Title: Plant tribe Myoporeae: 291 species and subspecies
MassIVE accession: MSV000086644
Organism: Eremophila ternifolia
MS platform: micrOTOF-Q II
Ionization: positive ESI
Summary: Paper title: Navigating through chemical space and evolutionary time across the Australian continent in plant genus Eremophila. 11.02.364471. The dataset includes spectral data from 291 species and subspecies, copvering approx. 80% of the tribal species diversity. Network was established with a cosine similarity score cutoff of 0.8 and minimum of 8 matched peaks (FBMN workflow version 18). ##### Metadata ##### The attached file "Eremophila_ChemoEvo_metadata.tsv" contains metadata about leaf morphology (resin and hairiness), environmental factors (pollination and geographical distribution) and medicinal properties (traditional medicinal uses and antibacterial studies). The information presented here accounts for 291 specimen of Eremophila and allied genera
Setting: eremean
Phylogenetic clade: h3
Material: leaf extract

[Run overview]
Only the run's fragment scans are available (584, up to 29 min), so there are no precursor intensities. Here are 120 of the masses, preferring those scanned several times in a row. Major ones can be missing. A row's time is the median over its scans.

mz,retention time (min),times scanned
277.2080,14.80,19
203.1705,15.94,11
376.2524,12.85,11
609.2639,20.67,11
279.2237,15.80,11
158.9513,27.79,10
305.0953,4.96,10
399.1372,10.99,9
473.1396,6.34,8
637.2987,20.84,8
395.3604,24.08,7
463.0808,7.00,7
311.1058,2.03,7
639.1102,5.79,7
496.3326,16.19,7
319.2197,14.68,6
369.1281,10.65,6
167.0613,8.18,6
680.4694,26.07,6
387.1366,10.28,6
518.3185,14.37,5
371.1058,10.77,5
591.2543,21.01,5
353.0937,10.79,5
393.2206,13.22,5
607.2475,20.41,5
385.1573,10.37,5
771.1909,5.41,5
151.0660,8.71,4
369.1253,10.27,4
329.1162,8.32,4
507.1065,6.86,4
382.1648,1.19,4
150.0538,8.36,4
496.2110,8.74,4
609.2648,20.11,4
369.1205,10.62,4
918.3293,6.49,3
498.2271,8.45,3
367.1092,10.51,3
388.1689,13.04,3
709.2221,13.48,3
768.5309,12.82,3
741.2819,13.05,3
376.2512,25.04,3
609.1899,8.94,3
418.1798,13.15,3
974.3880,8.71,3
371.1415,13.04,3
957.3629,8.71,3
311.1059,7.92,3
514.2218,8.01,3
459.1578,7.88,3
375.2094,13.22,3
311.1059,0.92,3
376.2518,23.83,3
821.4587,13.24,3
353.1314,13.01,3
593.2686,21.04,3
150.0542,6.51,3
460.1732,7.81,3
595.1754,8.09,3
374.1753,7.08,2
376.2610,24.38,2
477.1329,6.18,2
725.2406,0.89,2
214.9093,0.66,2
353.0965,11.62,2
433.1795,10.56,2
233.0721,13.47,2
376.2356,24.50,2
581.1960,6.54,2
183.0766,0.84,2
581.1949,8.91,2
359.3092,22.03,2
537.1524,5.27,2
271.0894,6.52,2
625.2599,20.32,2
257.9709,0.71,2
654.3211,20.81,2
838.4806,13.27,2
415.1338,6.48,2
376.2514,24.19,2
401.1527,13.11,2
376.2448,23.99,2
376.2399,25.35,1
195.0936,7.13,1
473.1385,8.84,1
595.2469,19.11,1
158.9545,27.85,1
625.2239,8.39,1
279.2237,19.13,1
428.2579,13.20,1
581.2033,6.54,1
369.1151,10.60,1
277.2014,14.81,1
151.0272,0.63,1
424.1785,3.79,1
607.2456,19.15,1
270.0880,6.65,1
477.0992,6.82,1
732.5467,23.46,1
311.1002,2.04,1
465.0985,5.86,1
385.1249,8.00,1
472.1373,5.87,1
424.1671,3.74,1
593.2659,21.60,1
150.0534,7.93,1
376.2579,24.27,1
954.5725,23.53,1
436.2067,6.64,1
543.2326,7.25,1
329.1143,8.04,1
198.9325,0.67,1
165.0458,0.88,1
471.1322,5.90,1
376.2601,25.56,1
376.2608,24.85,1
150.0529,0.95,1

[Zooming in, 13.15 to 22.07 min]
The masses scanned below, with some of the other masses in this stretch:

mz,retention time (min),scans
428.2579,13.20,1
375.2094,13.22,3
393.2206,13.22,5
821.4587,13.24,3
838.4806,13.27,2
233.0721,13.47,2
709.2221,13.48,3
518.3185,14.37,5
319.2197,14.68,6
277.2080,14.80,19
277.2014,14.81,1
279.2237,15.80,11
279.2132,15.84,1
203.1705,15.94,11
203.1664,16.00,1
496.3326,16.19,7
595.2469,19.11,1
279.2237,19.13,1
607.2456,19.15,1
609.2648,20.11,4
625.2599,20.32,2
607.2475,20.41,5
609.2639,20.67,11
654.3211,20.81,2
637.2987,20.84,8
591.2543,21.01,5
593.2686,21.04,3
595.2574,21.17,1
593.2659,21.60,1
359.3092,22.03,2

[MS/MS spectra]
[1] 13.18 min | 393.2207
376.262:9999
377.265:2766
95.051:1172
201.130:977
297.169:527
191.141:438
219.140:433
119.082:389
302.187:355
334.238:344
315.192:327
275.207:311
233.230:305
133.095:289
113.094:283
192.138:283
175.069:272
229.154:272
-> Tentative composition C29H29O+. Possibly formed in the source. Some main peaks are unassigned, so the spectrum may be mixed.

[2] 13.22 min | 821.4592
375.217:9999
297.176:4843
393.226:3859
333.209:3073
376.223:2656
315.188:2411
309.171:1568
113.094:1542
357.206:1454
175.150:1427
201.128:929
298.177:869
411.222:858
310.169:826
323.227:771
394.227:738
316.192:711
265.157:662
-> Tentative composition C44H69O14+.
Peak formulas, by exact mass:
- 175.150: C13H19+
- 201.128: C14H17O+
- 265.157: C19H21O+
- 309.171: C17H25O5+
- 333.209: C20H29O4+
- 357.206: C22H29O4+
- 375.217: C22H31O5+
- 393.226: C22H33O6+
- 411.222: C18H35O10+

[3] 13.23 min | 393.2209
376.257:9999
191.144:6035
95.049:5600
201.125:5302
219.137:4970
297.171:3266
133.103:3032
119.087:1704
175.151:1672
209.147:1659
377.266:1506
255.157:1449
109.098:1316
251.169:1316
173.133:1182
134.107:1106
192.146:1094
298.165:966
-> Tentative composition C29H29O+. Possibly formed in the source. Some main peaks are unassigned, so the spectrum may be mixed.

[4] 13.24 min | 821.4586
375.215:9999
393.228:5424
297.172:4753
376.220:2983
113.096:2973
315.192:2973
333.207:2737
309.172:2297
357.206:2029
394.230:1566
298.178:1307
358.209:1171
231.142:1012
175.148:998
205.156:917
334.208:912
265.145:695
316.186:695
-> Tentative composition C44H69O14+.
Peak formulas, by exact mass:
- 113.096: C7H13O+
- 175.148: C13H19+
- 205.156: C14H21O+
- 265.145: C15H21O4+
- 297.172: C16H25O5+
- 309.172: C17H25O5+
- 315.192: C20H27O3+
- 333.207: C20H29O4+
- 357.206: C22H29O4+
- 375.215: C22H31O5+
- 393.228: C22H33O6+

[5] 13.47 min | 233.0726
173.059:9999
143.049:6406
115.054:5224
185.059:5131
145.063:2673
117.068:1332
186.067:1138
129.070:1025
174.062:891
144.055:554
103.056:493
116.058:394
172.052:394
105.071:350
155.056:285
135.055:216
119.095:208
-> Likely calcium adduct ion: CaC8H17O5+.

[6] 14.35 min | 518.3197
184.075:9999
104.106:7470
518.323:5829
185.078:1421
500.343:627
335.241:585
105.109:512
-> Likely formula C26H48NO7P ([M+H]+, ion C26H49NO7P+). Likely class: Glycerophospholipids. A better scan would help confirm this.
Peak formulas, by exact mass:
- 104.106: C5H14NO+
- 184.075: C12H10NO+
- 518.323: C26H49NO7P+ (precursor)

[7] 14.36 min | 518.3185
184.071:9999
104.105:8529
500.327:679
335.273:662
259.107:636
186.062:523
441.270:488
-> Likely formula C26H48NO7P ([M+H]+, ion C26H49NO7P+). Likely class: Glycerophospholipids. A better scan would help confirm this.
Peak formulas, by exact mass:
- 104.105: C5H14NO+
- 184.071: C5H15NO4P+
- 259.107: C12H20O4P+

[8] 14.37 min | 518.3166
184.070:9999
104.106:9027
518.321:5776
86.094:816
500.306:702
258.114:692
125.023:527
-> Composition C26H49NO7P+; not identified further.

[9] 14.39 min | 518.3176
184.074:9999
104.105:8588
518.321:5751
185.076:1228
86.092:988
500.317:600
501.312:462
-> Likely formula C26H48NO7P ([M+H]+, ion C26H49NO7P+).
Peak formulas, by exact mass:
- 104.105: C5H14NO+
- 500.317: C26H47NO6P+ loss of H2O
- 518.321: C26H49NO7P+ (precursor)

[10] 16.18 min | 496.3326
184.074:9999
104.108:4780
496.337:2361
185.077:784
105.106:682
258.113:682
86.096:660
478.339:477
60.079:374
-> Composition C24H51NO7P+; not identified further. A better scan would help confirm this.
Peak formulas, by exact mass:
- 86.096: C5H12N+
- 104.108: C5H14NO+
- 496.337: C24H51NO7P+ (precursor)

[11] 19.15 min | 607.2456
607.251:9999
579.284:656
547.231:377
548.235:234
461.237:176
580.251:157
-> Tentative composition C32H40NaO10+. A better scan would help confirm this.

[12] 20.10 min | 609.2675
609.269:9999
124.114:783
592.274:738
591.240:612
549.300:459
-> Tentative composition C32H42NaO10+. A better scan would help confirm this.

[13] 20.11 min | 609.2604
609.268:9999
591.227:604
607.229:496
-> Tentative composition C32H42NaO10+. A better scan would help confirm this.

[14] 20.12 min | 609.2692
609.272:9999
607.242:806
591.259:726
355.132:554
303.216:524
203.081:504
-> Tentative composition C32H42NaO10+. A better scan would help confirm this.
Peak formulas, by exact mass:
- 303.216: C16H31O5+
- 355.132: C22H20NaO3+
- 591.259: C32H40NaO9+ loss of H2O
- 609.272: C32H42NaO10+ (precursor)

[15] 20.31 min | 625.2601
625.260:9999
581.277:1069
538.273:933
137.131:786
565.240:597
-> Tentative composition C32H42NaO11+.
Peak formulas, by exact mass:
- 565.240: C30H38NaO9+ loss of C2H4O2
- 581.277: C31H42NaO9+ loss of CO2
- 625.260: C32H42NaO11+ (precursor)

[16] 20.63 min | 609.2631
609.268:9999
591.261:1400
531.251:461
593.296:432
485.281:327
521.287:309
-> Tentative composition C32H42NaO10+. A better scan would help confirm this.
Peak formulas, by exact mass:
- 591.261: C32H40NaO9+ loss of H2O
- 609.268: C32H42NaO10+ (precursor)

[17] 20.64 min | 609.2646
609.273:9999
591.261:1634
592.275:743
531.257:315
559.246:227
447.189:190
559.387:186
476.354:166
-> Tentative composition C32H42NaO10+. A better scan would help confirm this.
Peak formulas, by exact mass:
- 559.246: C28H40NaO10+ loss of C4H2
- 591.261: C32H40NaO9+ loss of H2O
- 609.273: C32H42NaO10+ (precursor)

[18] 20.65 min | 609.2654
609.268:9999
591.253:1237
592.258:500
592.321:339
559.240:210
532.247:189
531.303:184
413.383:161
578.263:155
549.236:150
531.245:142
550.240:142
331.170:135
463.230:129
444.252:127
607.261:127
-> Tentative composition C32H42NaO10+. A better scan would help confirm this.
Peak formulas, by exact mass:
- 591.253: C32H40NaO9+ loss of H2O
- 609.268: C32H42NaO10+ (precursor)

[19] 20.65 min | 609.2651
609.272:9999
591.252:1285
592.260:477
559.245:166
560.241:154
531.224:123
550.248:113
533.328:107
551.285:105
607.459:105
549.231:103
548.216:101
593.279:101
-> Tentative composition C32H42NaO10+. A better scan would help confirm this.
Peak formulas, by exact mass:
- 559.245: C28H40NaO10+ loss of C4H2
- 591.252: C32H40NaO9+ loss of H2O
- 609.272: C32H42NaO10+ (precursor)

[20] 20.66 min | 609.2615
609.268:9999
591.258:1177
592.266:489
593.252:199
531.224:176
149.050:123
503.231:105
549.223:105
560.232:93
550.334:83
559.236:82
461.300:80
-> Tentative composition C32H42NaO10+. A better scan would help confirm this.
Peak formulas, by exact mass:
- 503.231: C27H35O9+
- 591.258: C32H40NaO9+ loss of H2O
- 609.268: C32H42NaO10+ (precursor)

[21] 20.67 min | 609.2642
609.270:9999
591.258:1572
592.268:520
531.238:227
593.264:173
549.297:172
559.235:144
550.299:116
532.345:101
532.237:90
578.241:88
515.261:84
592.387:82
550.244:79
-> Tentative composition C32H42NaO10+. A better scan would help confirm this.
Peak formulas, by exact mass:
- 591.258: C32H40NaO9+ loss of H2O
- 609.270: C32H42NaO10+ (precursor)

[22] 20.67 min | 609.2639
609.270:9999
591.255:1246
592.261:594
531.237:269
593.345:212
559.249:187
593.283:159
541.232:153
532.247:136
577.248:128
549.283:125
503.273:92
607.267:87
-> Tentative composition C32H42NaO10+. A better scan would help confirm this.
Peak formulas, by exact mass:
- 503.273: C30H40NaO5+
- 591.255: C32H40NaO9+ loss of H2O

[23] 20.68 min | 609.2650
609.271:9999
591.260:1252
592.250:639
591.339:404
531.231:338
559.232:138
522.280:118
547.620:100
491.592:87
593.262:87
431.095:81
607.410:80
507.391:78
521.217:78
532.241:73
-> Tentative composition C32H42NaO10+. A better scan would help confirm this.
Peak formulas, by exact mass:
- 591.260: C32H40NaO9+ loss of H2O
- 609.271: C32H42NaO10+ (precursor)

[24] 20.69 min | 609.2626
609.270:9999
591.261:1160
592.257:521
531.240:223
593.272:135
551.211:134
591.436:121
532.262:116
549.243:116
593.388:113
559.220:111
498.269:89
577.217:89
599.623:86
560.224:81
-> Tentative composition C32H42NaO10+. A better scan would help confirm this.
Peak formulas, by exact mass:
- 549.243: C30H38NaO8+ loss of C2H4O2
- 591.261: C32H40NaO9+ loss of H2O
- 609.270: C32H42NaO10+ (precursor)

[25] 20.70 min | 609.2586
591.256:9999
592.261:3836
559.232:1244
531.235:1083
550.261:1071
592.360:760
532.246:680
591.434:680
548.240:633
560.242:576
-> Tentative composition C32H42NaO10+. A better scan would help confirm this.
Peak formulas, by exact mass:
- 591.256: C32H40NaO9+ loss of H2O

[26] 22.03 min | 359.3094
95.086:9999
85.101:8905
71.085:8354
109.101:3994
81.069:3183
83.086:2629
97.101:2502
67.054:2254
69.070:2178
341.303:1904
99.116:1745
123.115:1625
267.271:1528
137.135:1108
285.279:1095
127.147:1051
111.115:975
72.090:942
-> Probably MG 18:0, C21H42O4, as [M+H]+.
Peak formulas, by exact mass:
- 67.054: C5H7+
- 69.070: C5H9+
- 71.085: C5H11+
- 81.069: C6H9+
- 83.086: C6H11+
- 85.101: C6H13+
- 95.086: C7H11+
- 97.101: C7H13+
- 99.116: C7H15+
- 109.101: C8H13+
- 111.115: C8H15+
- 123.115: C9H15+
- 127.147: C9H19+
- 267.271: C18H35O+ loss of C3H8O3
- 285.279: C18H37O2+ loss of C3H6O2
- 341.303: C21H41O3+ loss of H2O

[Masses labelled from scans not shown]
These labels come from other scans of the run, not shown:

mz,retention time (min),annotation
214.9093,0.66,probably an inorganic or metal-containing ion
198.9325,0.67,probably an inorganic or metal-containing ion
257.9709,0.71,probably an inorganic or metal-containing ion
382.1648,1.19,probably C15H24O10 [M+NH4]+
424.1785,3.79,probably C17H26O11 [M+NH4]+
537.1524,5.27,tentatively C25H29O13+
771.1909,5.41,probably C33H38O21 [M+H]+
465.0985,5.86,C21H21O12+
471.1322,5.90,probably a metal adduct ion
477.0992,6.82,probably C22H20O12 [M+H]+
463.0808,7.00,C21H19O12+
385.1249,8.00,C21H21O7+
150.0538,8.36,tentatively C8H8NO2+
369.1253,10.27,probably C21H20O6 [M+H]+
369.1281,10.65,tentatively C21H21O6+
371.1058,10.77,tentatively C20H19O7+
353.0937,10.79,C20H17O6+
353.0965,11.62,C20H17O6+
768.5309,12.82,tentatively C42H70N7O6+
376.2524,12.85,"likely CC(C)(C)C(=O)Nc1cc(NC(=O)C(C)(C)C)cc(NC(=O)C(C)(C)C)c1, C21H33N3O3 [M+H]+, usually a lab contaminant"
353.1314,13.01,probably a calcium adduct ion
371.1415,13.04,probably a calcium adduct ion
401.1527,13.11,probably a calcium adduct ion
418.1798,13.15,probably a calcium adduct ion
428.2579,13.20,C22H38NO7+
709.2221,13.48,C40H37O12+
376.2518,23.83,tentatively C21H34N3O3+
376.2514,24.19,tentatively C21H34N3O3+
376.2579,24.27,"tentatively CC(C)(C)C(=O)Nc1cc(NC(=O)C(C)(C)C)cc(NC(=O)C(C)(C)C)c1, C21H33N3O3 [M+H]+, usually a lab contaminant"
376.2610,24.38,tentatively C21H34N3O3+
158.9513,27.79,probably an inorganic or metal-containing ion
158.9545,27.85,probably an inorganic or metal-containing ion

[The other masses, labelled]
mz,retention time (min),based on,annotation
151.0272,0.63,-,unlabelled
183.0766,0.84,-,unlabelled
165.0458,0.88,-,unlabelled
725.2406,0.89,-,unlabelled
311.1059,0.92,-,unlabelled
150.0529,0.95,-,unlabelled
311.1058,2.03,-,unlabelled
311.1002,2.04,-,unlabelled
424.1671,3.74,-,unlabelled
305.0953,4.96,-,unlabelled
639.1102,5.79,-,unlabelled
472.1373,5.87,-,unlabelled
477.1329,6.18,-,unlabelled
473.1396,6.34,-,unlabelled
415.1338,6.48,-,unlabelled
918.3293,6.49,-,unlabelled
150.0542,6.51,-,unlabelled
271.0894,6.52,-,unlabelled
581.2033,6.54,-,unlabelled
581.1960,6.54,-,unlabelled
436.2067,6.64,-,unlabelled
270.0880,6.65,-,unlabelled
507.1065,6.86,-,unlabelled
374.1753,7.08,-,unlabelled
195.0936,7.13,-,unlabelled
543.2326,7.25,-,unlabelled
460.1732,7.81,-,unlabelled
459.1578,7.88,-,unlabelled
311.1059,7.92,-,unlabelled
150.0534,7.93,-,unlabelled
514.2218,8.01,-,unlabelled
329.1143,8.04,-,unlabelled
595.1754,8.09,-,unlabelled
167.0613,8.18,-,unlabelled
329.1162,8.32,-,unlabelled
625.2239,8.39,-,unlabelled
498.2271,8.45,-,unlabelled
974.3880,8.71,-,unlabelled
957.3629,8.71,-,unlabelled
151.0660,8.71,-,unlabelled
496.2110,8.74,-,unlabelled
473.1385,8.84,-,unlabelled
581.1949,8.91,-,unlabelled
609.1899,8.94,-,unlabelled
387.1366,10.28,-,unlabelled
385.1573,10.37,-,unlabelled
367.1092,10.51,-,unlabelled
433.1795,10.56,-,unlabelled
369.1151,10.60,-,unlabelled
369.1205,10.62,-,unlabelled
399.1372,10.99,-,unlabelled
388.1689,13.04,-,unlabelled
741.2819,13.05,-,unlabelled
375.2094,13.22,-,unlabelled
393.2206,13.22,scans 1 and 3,tentatively C29H29O+ (the spectrum may be mixed)
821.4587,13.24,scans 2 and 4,tentatively C44H69O14+
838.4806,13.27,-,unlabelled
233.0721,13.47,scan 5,probably a calcium adduct ion
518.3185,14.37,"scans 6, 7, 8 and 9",probably C26H48NO7P [M+H]+
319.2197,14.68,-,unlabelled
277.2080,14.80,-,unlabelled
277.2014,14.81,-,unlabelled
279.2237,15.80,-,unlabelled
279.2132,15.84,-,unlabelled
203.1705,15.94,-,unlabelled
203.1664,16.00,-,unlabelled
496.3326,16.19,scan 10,probably C24H51NO7P+
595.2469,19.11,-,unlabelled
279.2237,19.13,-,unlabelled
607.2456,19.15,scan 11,tentatively C32H40NaO10+
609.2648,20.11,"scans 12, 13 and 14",tentatively C32H42NaO10+
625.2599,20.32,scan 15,tentatively C32H42NaO11+
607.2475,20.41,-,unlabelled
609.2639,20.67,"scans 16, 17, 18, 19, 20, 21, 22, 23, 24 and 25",tentatively C32H42NaO10+
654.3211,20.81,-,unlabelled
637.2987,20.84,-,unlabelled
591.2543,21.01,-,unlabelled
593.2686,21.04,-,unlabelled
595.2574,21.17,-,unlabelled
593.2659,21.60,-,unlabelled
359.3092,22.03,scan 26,"likely MG 18:0, C21H42O4 [M+H]+"
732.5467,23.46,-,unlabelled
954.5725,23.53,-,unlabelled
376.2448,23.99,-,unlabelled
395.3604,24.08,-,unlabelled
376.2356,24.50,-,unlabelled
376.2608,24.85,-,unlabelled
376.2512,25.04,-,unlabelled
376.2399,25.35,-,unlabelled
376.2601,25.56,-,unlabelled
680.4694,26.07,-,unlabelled